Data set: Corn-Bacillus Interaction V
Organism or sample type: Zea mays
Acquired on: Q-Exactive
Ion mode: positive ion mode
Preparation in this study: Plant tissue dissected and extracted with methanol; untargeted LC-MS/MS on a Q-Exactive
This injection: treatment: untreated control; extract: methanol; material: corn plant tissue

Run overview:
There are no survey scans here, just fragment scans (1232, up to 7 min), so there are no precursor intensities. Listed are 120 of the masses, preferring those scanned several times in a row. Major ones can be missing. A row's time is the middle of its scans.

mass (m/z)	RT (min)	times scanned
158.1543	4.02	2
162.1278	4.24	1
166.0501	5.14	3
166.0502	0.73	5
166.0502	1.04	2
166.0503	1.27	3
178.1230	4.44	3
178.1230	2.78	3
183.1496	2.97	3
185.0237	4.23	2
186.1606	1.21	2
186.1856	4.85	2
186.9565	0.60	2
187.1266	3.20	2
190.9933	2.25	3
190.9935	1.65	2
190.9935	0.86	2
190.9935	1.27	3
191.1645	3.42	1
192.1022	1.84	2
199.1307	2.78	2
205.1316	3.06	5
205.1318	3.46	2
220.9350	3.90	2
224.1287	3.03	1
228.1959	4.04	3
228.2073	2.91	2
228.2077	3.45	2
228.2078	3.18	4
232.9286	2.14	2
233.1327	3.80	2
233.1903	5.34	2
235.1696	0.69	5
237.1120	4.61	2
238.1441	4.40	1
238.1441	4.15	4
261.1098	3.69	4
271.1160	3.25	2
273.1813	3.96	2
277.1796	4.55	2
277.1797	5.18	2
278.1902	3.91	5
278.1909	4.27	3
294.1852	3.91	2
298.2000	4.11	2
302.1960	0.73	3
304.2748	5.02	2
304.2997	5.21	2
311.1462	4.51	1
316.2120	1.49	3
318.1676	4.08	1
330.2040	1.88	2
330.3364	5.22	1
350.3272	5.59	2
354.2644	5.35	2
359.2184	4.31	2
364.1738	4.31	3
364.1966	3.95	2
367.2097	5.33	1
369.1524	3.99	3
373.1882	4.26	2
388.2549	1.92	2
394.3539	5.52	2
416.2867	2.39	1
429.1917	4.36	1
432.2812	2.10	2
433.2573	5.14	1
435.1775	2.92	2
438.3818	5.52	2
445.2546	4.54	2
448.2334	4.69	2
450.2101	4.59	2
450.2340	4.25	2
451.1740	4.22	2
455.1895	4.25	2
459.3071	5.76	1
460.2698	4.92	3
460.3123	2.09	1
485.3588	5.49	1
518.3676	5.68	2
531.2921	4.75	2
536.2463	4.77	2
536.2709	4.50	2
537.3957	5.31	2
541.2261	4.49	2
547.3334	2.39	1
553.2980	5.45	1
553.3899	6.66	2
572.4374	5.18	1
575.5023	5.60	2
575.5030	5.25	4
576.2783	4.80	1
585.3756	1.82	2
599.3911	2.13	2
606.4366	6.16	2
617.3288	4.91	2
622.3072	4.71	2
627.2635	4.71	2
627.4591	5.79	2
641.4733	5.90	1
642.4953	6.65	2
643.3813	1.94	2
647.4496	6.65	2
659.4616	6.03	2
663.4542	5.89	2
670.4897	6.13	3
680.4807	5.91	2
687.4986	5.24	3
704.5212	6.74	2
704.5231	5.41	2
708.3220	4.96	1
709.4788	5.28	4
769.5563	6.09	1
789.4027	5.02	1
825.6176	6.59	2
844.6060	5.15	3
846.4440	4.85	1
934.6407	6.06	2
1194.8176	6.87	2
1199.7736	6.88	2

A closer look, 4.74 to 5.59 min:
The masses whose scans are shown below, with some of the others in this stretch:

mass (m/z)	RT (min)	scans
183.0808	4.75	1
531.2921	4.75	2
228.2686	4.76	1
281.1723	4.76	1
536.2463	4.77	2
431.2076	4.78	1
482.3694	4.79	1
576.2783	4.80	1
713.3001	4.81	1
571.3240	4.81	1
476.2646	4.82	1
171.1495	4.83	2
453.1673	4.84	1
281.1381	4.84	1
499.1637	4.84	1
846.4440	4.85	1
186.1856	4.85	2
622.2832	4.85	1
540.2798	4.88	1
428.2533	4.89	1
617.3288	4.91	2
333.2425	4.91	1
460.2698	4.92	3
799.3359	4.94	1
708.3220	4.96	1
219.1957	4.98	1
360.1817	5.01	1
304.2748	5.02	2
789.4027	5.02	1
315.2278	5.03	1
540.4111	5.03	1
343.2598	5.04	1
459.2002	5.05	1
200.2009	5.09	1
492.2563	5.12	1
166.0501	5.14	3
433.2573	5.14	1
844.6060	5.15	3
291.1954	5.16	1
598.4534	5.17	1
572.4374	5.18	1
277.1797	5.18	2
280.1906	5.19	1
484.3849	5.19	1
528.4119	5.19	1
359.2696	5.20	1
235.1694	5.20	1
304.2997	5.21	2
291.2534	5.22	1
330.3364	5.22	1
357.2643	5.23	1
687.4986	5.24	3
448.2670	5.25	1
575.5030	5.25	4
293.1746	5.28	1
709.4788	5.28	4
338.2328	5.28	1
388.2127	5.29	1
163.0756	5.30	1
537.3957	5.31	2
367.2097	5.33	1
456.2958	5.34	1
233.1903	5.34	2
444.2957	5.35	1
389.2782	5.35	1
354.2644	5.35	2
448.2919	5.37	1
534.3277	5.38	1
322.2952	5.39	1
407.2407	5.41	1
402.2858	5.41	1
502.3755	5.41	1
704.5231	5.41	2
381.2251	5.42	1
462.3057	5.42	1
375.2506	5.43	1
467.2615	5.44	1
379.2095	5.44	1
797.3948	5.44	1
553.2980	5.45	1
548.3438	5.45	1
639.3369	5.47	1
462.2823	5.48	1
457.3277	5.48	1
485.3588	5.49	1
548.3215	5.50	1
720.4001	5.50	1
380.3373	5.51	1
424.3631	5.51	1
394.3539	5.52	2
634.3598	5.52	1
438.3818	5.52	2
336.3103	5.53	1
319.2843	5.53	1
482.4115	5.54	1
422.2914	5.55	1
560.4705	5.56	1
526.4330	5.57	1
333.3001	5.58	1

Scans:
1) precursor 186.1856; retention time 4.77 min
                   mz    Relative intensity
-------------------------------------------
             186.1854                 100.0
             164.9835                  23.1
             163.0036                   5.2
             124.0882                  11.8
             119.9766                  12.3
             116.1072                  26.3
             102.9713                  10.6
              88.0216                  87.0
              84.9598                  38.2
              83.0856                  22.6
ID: The ion is C11H24NO+. This scan alone may not settle the call. Much of the strong signal is not assigned to this ion.

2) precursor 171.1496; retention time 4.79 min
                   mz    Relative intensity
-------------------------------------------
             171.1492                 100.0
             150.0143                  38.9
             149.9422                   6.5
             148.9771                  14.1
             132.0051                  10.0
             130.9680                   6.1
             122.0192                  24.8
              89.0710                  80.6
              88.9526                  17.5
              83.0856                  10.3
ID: Best ion formula, uncertain: C9H19N2O+. This scan alone may not settle the call.

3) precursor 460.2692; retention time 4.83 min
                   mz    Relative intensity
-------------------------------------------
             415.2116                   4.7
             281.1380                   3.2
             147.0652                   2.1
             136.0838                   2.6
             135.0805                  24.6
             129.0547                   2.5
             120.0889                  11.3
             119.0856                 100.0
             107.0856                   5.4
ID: Best ion formula, uncertain: C26H38NO6+. This scan alone may not settle the call.
Peaks: 415.2116 = C24H31O6+ (C2H7N lost); 135.0805 = C9H11O+; 119.0856 = C9H11+; 107.0856 = C8H11+

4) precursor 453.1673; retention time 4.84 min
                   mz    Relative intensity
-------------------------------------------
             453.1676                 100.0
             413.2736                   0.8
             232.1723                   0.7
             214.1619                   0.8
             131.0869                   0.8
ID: Best ion formula, uncertain: C24H30KO6+. This scan alone may not settle the call.

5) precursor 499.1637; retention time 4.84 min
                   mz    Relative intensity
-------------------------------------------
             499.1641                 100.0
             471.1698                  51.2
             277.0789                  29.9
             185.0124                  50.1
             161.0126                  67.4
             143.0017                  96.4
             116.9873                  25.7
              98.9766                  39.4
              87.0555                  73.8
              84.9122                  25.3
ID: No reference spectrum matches. Formula: undetermined. Mass differences fit CO to 471.1698. By mass alone: 87.0555 C3H7N2O+.

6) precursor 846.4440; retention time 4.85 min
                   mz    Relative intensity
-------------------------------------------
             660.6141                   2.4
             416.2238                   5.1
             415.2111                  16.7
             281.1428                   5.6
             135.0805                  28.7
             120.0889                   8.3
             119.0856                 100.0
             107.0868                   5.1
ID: Best ion formula, uncertain: C48H64NO12+. This ion alone may not settle the call.
Peaks: 416.2238 = C27H30NO3+; 415.2111 = C24H31O6+; 135.0805 = C9H11O+; 119.0856 = C9H11+

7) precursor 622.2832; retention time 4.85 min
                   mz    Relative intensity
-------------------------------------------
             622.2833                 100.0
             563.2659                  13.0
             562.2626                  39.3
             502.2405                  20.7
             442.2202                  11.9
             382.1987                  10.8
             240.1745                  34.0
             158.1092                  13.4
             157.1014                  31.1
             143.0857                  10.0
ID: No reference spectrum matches. Formula: undetermined. Mass differences fit C2H4O2 to 562.2626, C6H12O6 to 442.2202. By mass alone: 157.1014 C12H13+, 143.0857 C11H11+.

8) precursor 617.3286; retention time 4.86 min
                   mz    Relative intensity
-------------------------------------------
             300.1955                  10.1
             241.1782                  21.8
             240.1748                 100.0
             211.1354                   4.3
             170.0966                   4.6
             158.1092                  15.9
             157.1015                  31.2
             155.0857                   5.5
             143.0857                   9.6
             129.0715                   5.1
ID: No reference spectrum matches. Formula: undetermined. By mass alone: 157.1015 C12H13+, 155.0857 C12H11+, 143.0857 C11H11+.

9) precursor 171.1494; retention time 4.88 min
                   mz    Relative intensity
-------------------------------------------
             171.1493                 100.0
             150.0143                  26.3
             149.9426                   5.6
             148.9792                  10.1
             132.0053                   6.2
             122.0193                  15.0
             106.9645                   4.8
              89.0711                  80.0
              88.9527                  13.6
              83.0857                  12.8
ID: C9H19N2O+; most likely C9H18N2O as [M+H]+. No structure assigned. This scan alone may not settle the call.
Peaks: 171.1493 = C9H19N2O+ precursor; 89.0711 = C3H9N2O+ (C6H10 lost); 83.0857 = C6H11+ (C3H8N2O lost)

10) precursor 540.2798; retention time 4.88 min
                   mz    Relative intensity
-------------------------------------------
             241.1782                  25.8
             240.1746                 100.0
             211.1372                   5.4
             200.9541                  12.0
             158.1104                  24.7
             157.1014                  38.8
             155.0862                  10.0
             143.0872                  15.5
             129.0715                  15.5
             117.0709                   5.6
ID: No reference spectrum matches. Formula: undetermined. By mass alone: 157.1014 C12H13+, 155.0862 C12H11+, 117.0709 C9H9+.

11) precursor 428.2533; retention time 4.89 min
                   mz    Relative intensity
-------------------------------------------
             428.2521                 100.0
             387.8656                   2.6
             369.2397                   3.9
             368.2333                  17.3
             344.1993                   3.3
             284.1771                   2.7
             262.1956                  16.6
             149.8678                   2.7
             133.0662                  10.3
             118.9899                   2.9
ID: The ion is C22H35N3NaO4+. This ion alone may not settle the call.

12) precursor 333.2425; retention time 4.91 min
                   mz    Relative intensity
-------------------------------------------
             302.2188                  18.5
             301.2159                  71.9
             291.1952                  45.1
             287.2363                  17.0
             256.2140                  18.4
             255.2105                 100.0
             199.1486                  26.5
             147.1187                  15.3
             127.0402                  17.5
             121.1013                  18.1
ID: C21H33O3+; most likely C21H32O3 as [M+H]+. No structure assigned.
Peaks: 301.2159 = C20H29O2+ (CH4O lost); 291.1952 = C18H27O3+ (C3H6 lost); 287.2363 = C20H31O+ (CH2O2 lost); 255.2105 = C19H27+ (C2H6O3 lost); 199.1486 = C15H19+ (C6H14O3 lost); 121.1013 = C9H13+
Candidates for C21H32O3 [M+H]+, with the chance of each: C=C1CC23CCC4C(C)(C(=O)O)CCCC4(C)C2CCC1(OC)C3 (0.17); COC(C)(C)C1=CC2=CCC3C(C)(C(=O)O)CCCC3(C)C2CC1 (0.03); not listed (0.80)

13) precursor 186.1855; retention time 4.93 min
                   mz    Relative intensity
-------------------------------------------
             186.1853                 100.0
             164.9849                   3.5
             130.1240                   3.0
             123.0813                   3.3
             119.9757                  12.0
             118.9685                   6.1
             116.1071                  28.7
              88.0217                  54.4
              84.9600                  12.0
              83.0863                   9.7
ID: C11H24NO+; most likely C11H23NO as [M+H]+. No structure assigned.

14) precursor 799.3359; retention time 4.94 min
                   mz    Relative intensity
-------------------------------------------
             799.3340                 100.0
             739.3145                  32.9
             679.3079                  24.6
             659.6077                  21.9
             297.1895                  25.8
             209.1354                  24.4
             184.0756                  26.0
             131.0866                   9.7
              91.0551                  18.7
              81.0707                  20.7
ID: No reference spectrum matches. Formula: undetermined. Mass differences fit C2H4O2 to 739.3145. By mass alone: 91.0551 C7H7+, 81.0707 C6H9+.

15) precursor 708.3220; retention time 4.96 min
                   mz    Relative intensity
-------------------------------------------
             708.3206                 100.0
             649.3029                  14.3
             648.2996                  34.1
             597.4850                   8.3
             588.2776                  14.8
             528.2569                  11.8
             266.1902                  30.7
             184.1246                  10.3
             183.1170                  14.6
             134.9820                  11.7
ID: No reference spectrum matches. Formula: undetermined. Mass differences fit C2H4O2 to 648.2996, C6H12O6 to 528.2569.

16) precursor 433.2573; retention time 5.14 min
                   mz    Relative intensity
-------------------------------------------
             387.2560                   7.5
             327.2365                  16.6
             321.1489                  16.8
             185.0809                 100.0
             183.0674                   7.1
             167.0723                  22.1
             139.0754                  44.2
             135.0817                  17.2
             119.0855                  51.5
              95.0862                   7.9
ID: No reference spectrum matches. Formula: undetermined. By mass alone: 119.0855 C9H11+, 95.0862 C7H11+.

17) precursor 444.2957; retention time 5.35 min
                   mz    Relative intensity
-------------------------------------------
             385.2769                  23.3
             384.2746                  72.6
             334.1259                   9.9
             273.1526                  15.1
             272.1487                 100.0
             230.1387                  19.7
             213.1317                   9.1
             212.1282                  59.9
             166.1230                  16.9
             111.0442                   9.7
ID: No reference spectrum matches. Formula: undetermined. Mass differences fit C2H4O2 to 384.2746. By mass alone: 166.1230 C10H16NO+.

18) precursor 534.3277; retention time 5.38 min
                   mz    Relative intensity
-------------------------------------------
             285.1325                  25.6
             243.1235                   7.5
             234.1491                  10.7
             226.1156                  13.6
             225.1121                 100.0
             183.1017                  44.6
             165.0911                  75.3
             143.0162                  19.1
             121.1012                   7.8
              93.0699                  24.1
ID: C26H48NO10+; most likely C26H44O10 as [M+NH4]+. No structure assigned.
Peaks: 285.1325 = C14H21O6+; 243.1235 = C12H19O5+; 234.1491 = C14H20NO2+; 225.1121 = C12H17O4+; 183.1017 = C10H15O3+; 165.0911 = C10H13O2+; 121.1012 = C9H13+; 93.0699 = C7H9+

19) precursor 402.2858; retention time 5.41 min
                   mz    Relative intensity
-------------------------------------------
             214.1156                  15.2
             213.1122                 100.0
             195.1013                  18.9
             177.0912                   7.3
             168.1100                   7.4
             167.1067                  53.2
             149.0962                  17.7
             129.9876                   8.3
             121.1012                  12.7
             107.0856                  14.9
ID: Best ion formula, uncertain: C21H40NO6+.
Peaks: 213.1122 = C11H17O4+ (C10H23NO2 lost); 195.1013 = C11H15O3+; 177.0912 = C11H13O2+; 167.1067 = C10H15O2+; 149.0962 = C10H13O+; 121.1012 = C9H13+; 107.0856 = C8H11+

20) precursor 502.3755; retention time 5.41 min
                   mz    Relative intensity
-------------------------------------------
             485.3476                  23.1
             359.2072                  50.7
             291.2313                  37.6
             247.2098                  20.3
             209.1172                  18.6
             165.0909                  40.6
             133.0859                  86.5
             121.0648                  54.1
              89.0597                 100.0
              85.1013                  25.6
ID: C27H52NO7+; most likely C27H48O7 as [M+NH4]+. No structure assigned. Likely class: Benzene and substituted derivatives.
Peaks: 485.3476 = C27H49O7+ (NH3 lost); 359.2072 = C18H31O7+ (C9H21N lost); 209.1172 = C12H17O3+; 165.0909 = C10H13O2+; 121.0648 = C8H9O+; 85.1013 = C6H13+
Candidates for C27H48O7 [M+NH4]+, with the chance of each: CCCCCCC(C)(C)c1ccc(OCCOCCOCCOCCOCCOCCO)cc1 (0.21); CCCCCCCCCc1ccc(OCCOCCOCCOCCOCCOCCO)cc1 (0.14); not listed (0.65)

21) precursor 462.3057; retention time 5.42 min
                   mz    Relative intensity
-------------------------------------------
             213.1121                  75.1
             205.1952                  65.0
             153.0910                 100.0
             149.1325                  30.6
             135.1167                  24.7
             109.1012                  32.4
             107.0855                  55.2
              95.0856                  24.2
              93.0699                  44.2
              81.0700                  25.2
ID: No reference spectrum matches. Formula: undetermined. By mass alone: 149.1325 C11H17+, 135.1167 C10H15+, 109.1012 C8H13+, 107.0855 C8H11+, 95.0856 C7H11+, 93.0699 C7H9+, 81.0700 C6H9+.

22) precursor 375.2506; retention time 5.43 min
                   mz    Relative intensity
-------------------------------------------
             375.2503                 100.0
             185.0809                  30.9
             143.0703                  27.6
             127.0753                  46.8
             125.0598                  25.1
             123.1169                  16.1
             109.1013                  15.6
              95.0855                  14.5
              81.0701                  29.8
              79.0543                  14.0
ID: Best ion formula, uncertain: C21H36NaO4+. This ion alone may not settle the call.
Peaks: 375.2503 = C21H36NaO4+ precursor; 185.0809 = C9H13O4+ (C12H23Na lost); 143.0703 = C7H11O3+; 127.0753 = C7H11O2+; 125.0598 = C7H9O2+; 123.1169 = C9H15+; 109.1013 = C8H13+; 95.0855 = C7H11+; 81.0701 = C6H9+; 79.0543 = C6H7+

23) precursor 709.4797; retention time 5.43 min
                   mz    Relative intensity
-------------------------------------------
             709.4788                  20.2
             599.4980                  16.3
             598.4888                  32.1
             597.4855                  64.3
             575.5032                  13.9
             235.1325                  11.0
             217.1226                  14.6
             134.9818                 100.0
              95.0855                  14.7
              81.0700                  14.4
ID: C38H71NaO8P+; most likely C38H71O8P as [M+Na]+. No structure assigned. Likely class: Glycerophospholipids.
Peaks: 709.4788 = C38H71NaO8P+ precursor; 599.4980 = C37H68NaO4+ (CH3O4P lost); 235.1325 = C14H19O3+; 217.1226 = C14H17O2+; 134.9818 = CH5NaO4P+; 95.0855 = C7H11+; 81.0700 = C6H9+
Candidates for C38H71O8P [M+Na]+, with the chance of each: CCCCCC=CCC=CCCCCCCCC(=O)OC(COC(=O)CCCCCCCCCCCCCCC)COP(=O)(O)OC (0.21); CCCC=CCC=CCCCCCCCC(=O)OC(COC(=O)CCCCCCCCCCCCCCCCC)COP(=O)(O)OC (0.04); CCCCCC=CCC=CCCCCCCCCCC(=O)OC(COC(=O)CCCCCCCCCCCCC)COP(=O)(O)OC (0.03); CCCCCCC=CCC=CCCCCCCCC(=O)OC(COC(=O)CCCCCCCCCCCCCC)COP(=O)(O)OC (0.03); not listed (0.69)

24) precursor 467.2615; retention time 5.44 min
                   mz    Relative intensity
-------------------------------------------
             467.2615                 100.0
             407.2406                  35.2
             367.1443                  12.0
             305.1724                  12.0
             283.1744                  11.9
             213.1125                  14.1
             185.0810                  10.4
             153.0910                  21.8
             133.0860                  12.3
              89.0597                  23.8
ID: Best ion formula, uncertain: C23H40NaO8+. This spectrum alone may not be enough to confirm it.
Peaks: 467.2615 = C23H40NaO8+ precursor; 407.2406 = C21H36NaO6+ (C2H4O2 lost); 305.1724 = C16H26NaO4+ (C7H14O4 lost); 283.1744 = C12H27O7+ (C11H13NaO lost); 213.1125 = C11H17O4+; 185.0810 = C9H13O4+; 153.0910 = C9H13O2+; 133.0860 = C6H13O3+; 89.0597 = C4H9O2+

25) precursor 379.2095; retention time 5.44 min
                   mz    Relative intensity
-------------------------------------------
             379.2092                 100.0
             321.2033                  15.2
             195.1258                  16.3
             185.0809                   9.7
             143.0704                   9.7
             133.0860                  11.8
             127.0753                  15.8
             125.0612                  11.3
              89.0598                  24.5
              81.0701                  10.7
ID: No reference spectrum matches. Formula: undetermined. By mass alone: 89.0598 C4H9O2+, 81.0701 C6H9+.

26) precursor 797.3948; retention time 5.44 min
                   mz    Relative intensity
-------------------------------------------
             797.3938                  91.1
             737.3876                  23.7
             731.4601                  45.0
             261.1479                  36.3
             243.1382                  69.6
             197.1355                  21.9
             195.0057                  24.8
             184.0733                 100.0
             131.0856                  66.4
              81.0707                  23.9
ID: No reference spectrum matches. Formula: undetermined. By mass alone: 131.0856 C10H11+, 81.0707 C6H9+.

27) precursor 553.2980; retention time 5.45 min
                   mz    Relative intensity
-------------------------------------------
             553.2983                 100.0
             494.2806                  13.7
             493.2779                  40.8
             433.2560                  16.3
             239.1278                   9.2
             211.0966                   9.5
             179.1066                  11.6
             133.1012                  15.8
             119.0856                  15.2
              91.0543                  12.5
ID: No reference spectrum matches. Tentative formulas, best first: C24H45N2O12+ 0.10. Mass differences fit C2H4O2 to 493.2779. By mass alone: 133.1012 C10H13+, 119.0856 C9H11+, 91.0543 C7H7+.

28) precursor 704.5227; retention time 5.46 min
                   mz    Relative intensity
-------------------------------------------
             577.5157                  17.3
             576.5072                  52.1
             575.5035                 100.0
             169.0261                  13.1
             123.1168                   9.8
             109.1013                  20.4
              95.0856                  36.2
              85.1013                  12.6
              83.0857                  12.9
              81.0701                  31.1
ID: [M+NH4]+ of C38H71O8P; a weak lead is CCCCCC=CCC=CCCCCCCCC(=O)OC(COC(=O)CCCCCCCCCCCCCCC)COP(=O)(O)OC or something close to it.
Peaks: 577.5157 = C37H69O4+ (CH6NO4P lost); 575.5035 = C37H67O4+; 169.0261 = C4H10O5P+; 123.1168 = C9H15+; 109.1013 = C8H13+; 95.0856 = C7H11+; 85.1013 = C6H13+; 83.0857 = C6H11+; 81.0701 = C6H9+

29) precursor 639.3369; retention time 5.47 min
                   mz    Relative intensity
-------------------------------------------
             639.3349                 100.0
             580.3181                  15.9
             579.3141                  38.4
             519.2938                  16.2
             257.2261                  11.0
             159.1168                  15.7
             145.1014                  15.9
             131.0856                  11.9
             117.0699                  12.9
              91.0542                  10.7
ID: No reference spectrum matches. Formula: undetermined. Mass differences fit C2H4O2 to 579.3141. By mass alone: 159.1168 C12H15+, 145.1014 C11H13+, 131.0856 C10H11+, 117.0699 C9H9+, 91.0542 C7H7+.

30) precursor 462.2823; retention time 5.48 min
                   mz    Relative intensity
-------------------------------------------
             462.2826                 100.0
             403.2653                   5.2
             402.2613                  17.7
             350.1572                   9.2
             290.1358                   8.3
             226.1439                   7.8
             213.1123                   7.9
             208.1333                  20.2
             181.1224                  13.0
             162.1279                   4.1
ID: C24H41NNaO6+; most likely C24H41NO6 as [M+Na]+. No structure assigned.
Peaks: 462.2826 = C24H41NNaO6+ precursor; 402.2613 = C22H37NNaO4+ (C2H4O2 lost); 350.1572 = C16H25NNaO6+ (C8H16 lost); 290.1358 = C14H21NNaO4+ (C10H20O2 lost); 226.1439 = C12H20NO3+; 213.1123 = C11H17O4+; 208.1333 = C12H18NO2+; 181.1224 = C11H17O2+; 162.1279 = C11H16N+

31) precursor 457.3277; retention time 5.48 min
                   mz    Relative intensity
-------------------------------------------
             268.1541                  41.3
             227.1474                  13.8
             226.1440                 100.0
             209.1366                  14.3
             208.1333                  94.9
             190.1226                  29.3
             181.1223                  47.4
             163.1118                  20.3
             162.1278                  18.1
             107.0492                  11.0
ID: Elutes with scan 30, and together they fit one molecule, C24H41NO6, as [M+Na]+ there and [M+NH4]+ here. So this ion is probably C24H45N2O6+.
Peaks: 268.1541 = C14H22NO4+ (C10H23NO2 lost); 226.1440 = C12H20NO3+; 208.1333 = C12H18NO2+; 190.1226 = C12H16NO+; 181.1223 = C11H17O2+; 163.1118 = C11H15O+; 162.1278 = C11H16N+; 107.0492 = C7H7O+

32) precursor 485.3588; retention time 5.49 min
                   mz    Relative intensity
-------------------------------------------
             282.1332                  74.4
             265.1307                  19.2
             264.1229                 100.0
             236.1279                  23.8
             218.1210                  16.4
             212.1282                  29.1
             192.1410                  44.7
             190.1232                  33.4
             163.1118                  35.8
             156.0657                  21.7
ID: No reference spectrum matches. Formula: undetermined.

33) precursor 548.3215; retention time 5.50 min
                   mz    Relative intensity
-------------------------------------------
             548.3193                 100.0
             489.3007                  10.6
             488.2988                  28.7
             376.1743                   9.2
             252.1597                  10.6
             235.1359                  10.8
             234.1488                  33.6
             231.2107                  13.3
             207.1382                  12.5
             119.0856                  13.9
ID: Best ion formula, uncertain: C28H47NNaO8+. This ion alone may not settle the call.
Peaks: 548.3193 = C28H47NNaO8+ precursor; 488.2988 = C26H43NNaO6+ (C2H4O2 lost); 376.1743 = C18H27NNaO6+ (C10H20O2 lost); 252.1597 = C14H22NO3+; 235.1359 = C17H17N+•; 234.1488 = C14H20NO2+; 231.2107 = C17H27+; 207.1382 = C13H19O2+; 119.0856 = C9H11+

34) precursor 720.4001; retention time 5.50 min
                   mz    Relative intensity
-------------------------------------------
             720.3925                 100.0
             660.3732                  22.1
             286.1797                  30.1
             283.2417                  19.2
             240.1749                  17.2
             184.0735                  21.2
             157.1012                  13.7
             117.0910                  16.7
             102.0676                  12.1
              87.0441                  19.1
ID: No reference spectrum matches. Formula: undetermined. By mass alone: 157.1012 C12H13+, 87.0441 C4H7O2+.

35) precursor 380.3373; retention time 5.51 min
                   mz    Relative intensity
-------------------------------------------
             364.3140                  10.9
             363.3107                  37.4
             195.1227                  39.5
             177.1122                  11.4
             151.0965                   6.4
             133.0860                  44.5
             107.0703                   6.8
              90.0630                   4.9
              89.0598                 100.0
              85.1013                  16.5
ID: Likely 3,6,9,12-Tetraoxatetracosan-1-ol, CCCCCCCCCCCCOCCOCCOCCOCCO or a close isomer (C20H42O5, [M+NH4]+). Likely class: Organooxygen compounds.
Peaks: 363.3107 = C20H43O5+ (NH3 lost); 195.1227 = C8H19O5+ (C12H27N lost); 151.0965 = C6H15O4+; 107.0703 = C4H11O3+; 85.1013 = C6H13+

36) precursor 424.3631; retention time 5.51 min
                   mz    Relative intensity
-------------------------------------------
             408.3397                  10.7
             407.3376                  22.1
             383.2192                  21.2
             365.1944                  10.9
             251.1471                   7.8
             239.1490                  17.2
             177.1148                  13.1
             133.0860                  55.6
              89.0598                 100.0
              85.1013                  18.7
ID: Likely Laureth-5, CCCCCCCCCCCCOCCOCCOCCOCCOCCO or a close isomer (C22H46O6, [M+NH4]+).
Peaks: 407.3376 = C22H47O6+ (NH3 lost); 239.1490 = C10H23O6+ (C12H27N lost); 85.1013 = C6H13+

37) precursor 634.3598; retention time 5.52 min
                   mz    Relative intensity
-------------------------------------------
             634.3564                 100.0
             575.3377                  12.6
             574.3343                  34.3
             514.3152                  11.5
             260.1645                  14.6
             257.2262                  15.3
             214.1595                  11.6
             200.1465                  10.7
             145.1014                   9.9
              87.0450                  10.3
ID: Best ion formula, uncertain: C34H52NO10+.
Peaks: 634.3564 = C34H52NO10+ precursor; 574.3343 = C32H48NO8+ (C2H4O2 lost); 514.3152 = C30H44NO6+ (C4H8O4 lost); 260.1645 = C16H22NO2+; 257.2262 = C19H29+; 214.1595 = C15H20N+; 145.1014 = C11H13+; 87.0450 = C4H7O2+

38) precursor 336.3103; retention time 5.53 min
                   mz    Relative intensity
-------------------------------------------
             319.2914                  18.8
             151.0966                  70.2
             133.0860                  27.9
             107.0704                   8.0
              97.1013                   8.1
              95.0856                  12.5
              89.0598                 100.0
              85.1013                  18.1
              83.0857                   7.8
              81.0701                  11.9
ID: [M+NH4]+ of C18H38O4; a weak lead is Triethylene Glycol Monododecyl Ether, CCCCCCCCCCCCOCCOCCOCCO or something close to it.
Peaks: 151.0966 = C6H15O4+ (C12H27N lost); 107.0704 = C4H11O3+; 97.1013 = C7H13+; 95.0856 = C7H11+; 85.1013 = C6H13+; 83.0857 = C6H11+; 81.0701 = C6H9+

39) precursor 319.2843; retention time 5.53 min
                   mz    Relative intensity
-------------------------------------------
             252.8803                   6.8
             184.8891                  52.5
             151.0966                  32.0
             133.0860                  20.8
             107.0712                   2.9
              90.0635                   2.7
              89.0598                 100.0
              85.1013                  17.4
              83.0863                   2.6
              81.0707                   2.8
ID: Comes out with scan 38, and together they fit one molecule, C18H38O4, as [M+NH4]+ there and [M+H]+ here. Likely Triethylene Glycol Monododecyl Ether, CCCCCCCCCCCCOCCOCCOCCO or a close isomer (C18H38O4, [M+H]+).
Peaks: 151.0966 = C6H15O4+ (C12H24 lost); 85.1013 = C6H13+

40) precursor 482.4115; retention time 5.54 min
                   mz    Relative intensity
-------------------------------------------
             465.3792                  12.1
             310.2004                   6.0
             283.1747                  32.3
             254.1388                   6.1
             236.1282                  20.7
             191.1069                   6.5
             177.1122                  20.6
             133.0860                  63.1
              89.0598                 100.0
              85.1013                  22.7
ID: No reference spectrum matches. Formula: undetermined. By mass alone: 89.0598 C4H9O2+, 85.1013 C6H13+.

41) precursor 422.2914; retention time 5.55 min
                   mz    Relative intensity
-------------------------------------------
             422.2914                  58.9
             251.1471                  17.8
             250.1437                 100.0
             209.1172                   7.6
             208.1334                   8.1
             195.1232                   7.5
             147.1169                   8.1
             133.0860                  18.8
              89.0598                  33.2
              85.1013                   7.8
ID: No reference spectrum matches. Tentative formulas, best first: C24H40NO5+ 0.49. By mass alone: 147.1169 C11H15+, 89.0598 C4H9O2+, 85.1013 C6H13+.

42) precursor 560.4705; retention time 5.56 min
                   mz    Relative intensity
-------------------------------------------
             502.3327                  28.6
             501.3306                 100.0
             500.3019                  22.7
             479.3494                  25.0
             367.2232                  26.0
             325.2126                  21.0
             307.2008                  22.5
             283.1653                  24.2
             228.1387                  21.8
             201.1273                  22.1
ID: Best ion formula, uncertain: C32H66NO4S+. This scan alone may not settle the call.

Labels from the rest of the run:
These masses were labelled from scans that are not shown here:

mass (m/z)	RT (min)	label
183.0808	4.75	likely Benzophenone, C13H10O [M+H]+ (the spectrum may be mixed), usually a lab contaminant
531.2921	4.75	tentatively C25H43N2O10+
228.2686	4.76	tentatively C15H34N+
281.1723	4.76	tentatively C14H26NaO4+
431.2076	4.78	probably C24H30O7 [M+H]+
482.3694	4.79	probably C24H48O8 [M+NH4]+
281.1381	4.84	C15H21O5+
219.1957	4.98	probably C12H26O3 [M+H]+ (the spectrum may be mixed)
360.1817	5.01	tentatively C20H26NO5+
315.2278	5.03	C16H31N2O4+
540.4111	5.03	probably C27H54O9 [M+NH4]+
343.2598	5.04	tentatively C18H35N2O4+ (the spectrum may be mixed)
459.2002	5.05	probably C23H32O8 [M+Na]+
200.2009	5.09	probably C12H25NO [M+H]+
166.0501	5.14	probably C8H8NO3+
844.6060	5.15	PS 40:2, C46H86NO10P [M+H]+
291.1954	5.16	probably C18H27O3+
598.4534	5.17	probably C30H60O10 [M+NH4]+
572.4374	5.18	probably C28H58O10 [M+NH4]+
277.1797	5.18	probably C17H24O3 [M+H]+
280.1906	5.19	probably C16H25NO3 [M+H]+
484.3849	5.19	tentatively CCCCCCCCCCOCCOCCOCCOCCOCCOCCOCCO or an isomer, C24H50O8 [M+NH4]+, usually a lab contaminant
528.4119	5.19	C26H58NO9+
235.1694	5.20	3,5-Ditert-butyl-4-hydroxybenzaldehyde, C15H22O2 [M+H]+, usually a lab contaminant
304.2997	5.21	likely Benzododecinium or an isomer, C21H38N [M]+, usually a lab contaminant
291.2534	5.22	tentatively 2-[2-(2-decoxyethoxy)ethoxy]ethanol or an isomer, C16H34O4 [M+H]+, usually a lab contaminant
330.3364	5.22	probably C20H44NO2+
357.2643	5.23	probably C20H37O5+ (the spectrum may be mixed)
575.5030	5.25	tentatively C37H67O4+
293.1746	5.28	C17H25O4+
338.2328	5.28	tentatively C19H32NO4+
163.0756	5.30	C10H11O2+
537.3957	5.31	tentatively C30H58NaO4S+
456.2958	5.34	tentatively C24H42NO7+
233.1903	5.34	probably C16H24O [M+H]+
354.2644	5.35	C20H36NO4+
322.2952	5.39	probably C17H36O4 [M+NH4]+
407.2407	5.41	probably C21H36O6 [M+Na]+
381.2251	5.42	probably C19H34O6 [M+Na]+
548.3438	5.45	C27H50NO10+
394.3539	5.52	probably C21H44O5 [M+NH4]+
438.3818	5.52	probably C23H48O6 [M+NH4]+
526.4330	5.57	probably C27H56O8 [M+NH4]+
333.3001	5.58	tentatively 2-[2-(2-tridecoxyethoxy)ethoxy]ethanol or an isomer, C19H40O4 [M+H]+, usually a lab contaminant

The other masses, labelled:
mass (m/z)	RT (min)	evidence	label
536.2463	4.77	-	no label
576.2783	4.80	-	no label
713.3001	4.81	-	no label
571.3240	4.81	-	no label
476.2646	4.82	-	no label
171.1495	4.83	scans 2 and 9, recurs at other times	probably C9H18N2O [M+H]+ (perhaps background, or a peak's tail)
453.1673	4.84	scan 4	tentatively C24H30KO6+
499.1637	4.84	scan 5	no label
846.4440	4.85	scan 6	tentatively C48H64NO12+
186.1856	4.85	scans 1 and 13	probably C11H23NO [M+H]+
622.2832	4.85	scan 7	no label
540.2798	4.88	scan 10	no label
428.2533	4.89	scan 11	probably C22H35N3NaO4+
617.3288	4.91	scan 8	no label
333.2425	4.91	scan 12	probably C21H32O3 [M+H]+
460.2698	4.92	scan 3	tentatively C26H38NO6+
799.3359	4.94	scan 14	no label
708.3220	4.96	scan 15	no label
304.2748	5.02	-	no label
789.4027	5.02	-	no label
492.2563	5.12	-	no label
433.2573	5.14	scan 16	no label
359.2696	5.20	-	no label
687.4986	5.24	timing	probably [M+H]+ of the molecule that gives 709.4788 (C38H71O8P)
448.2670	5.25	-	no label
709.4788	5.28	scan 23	probably C38H71O8P [M+Na]+
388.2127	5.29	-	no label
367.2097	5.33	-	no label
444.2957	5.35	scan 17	no label
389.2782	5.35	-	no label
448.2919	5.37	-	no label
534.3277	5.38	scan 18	probably C26H44O10 [M+NH4]+
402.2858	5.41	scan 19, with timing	probably [M+NH4]+ of the molecule that gives 407.2407 (C21H36O6)
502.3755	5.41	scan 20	probably C27H48O7 [M+NH4]+
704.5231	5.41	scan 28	tentatively CCCCCC=CCC=CCCCCCCCC(=O)OC(COC(=O)CCCCCCCCCCCCCCC)COP(=O)(O)OC or an isomer, C38H71O8P [M+NH4]+
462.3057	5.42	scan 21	no label
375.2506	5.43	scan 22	tentatively C21H36NaO4+
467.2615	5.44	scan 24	tentatively C23H40NaO8+
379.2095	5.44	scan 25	no label
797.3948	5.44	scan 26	no label
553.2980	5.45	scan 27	no label
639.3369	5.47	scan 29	no label
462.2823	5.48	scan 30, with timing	probably [M+Na]+ of the molecule that gives 457.3277 (C24H41NO6)
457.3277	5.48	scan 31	probably C24H41NO6 [M+NH4]+
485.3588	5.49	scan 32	no label
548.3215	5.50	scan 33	tentatively C28H47NNaO8+
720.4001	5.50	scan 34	no label
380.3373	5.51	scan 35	likely 3,6,9,12-Tetraoxatetracosan-1-ol or an isomer, C20H42O5 [M+NH4]+, usually a lab contaminant
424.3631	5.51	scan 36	likely Laureth-5 or an isomer, C22H46O6 [M+NH4]+, usually a lab contaminant
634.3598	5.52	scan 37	tentatively C34H52NO10+
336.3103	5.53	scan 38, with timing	probably [M+NH4]+ of the molecule that gives 319.2843 (likely Triethylene Glycol Monododecyl Ether or an isomer), usually a lab contaminant
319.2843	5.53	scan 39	likely Triethylene Glycol Monododecyl Ether or an isomer, C18H38O4 [M+H]+, usually a lab contaminant
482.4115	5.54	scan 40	no label
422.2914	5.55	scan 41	no label
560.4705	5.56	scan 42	tentatively C32H66NO4S+

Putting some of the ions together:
- At 5.28 min, 2 masses probably come from one molecule, C38H71O8P: 709.4788 [M+Na]+ and 687.4986 [M+H]+.
- At 5.41 min, 2 masses probably come from one molecule, C21H36O6: 407.2407 [M+Na]+ and 402.2858 [M+NH4]+.
- At 5.48 min, 2 masses probably come from one molecule, C24H41NO6: 457.3277 [M+NH4]+ and 462.2823 [M+Na]+.
- At 5.53 min, 2 masses probably come from one molecule, likely Triethylene Glycol Monododecyl Ether or an isomer (C18H38O4), usually a lab contaminant: 319.2843 [M+H]+ and 336.3103 [M+NH4]+.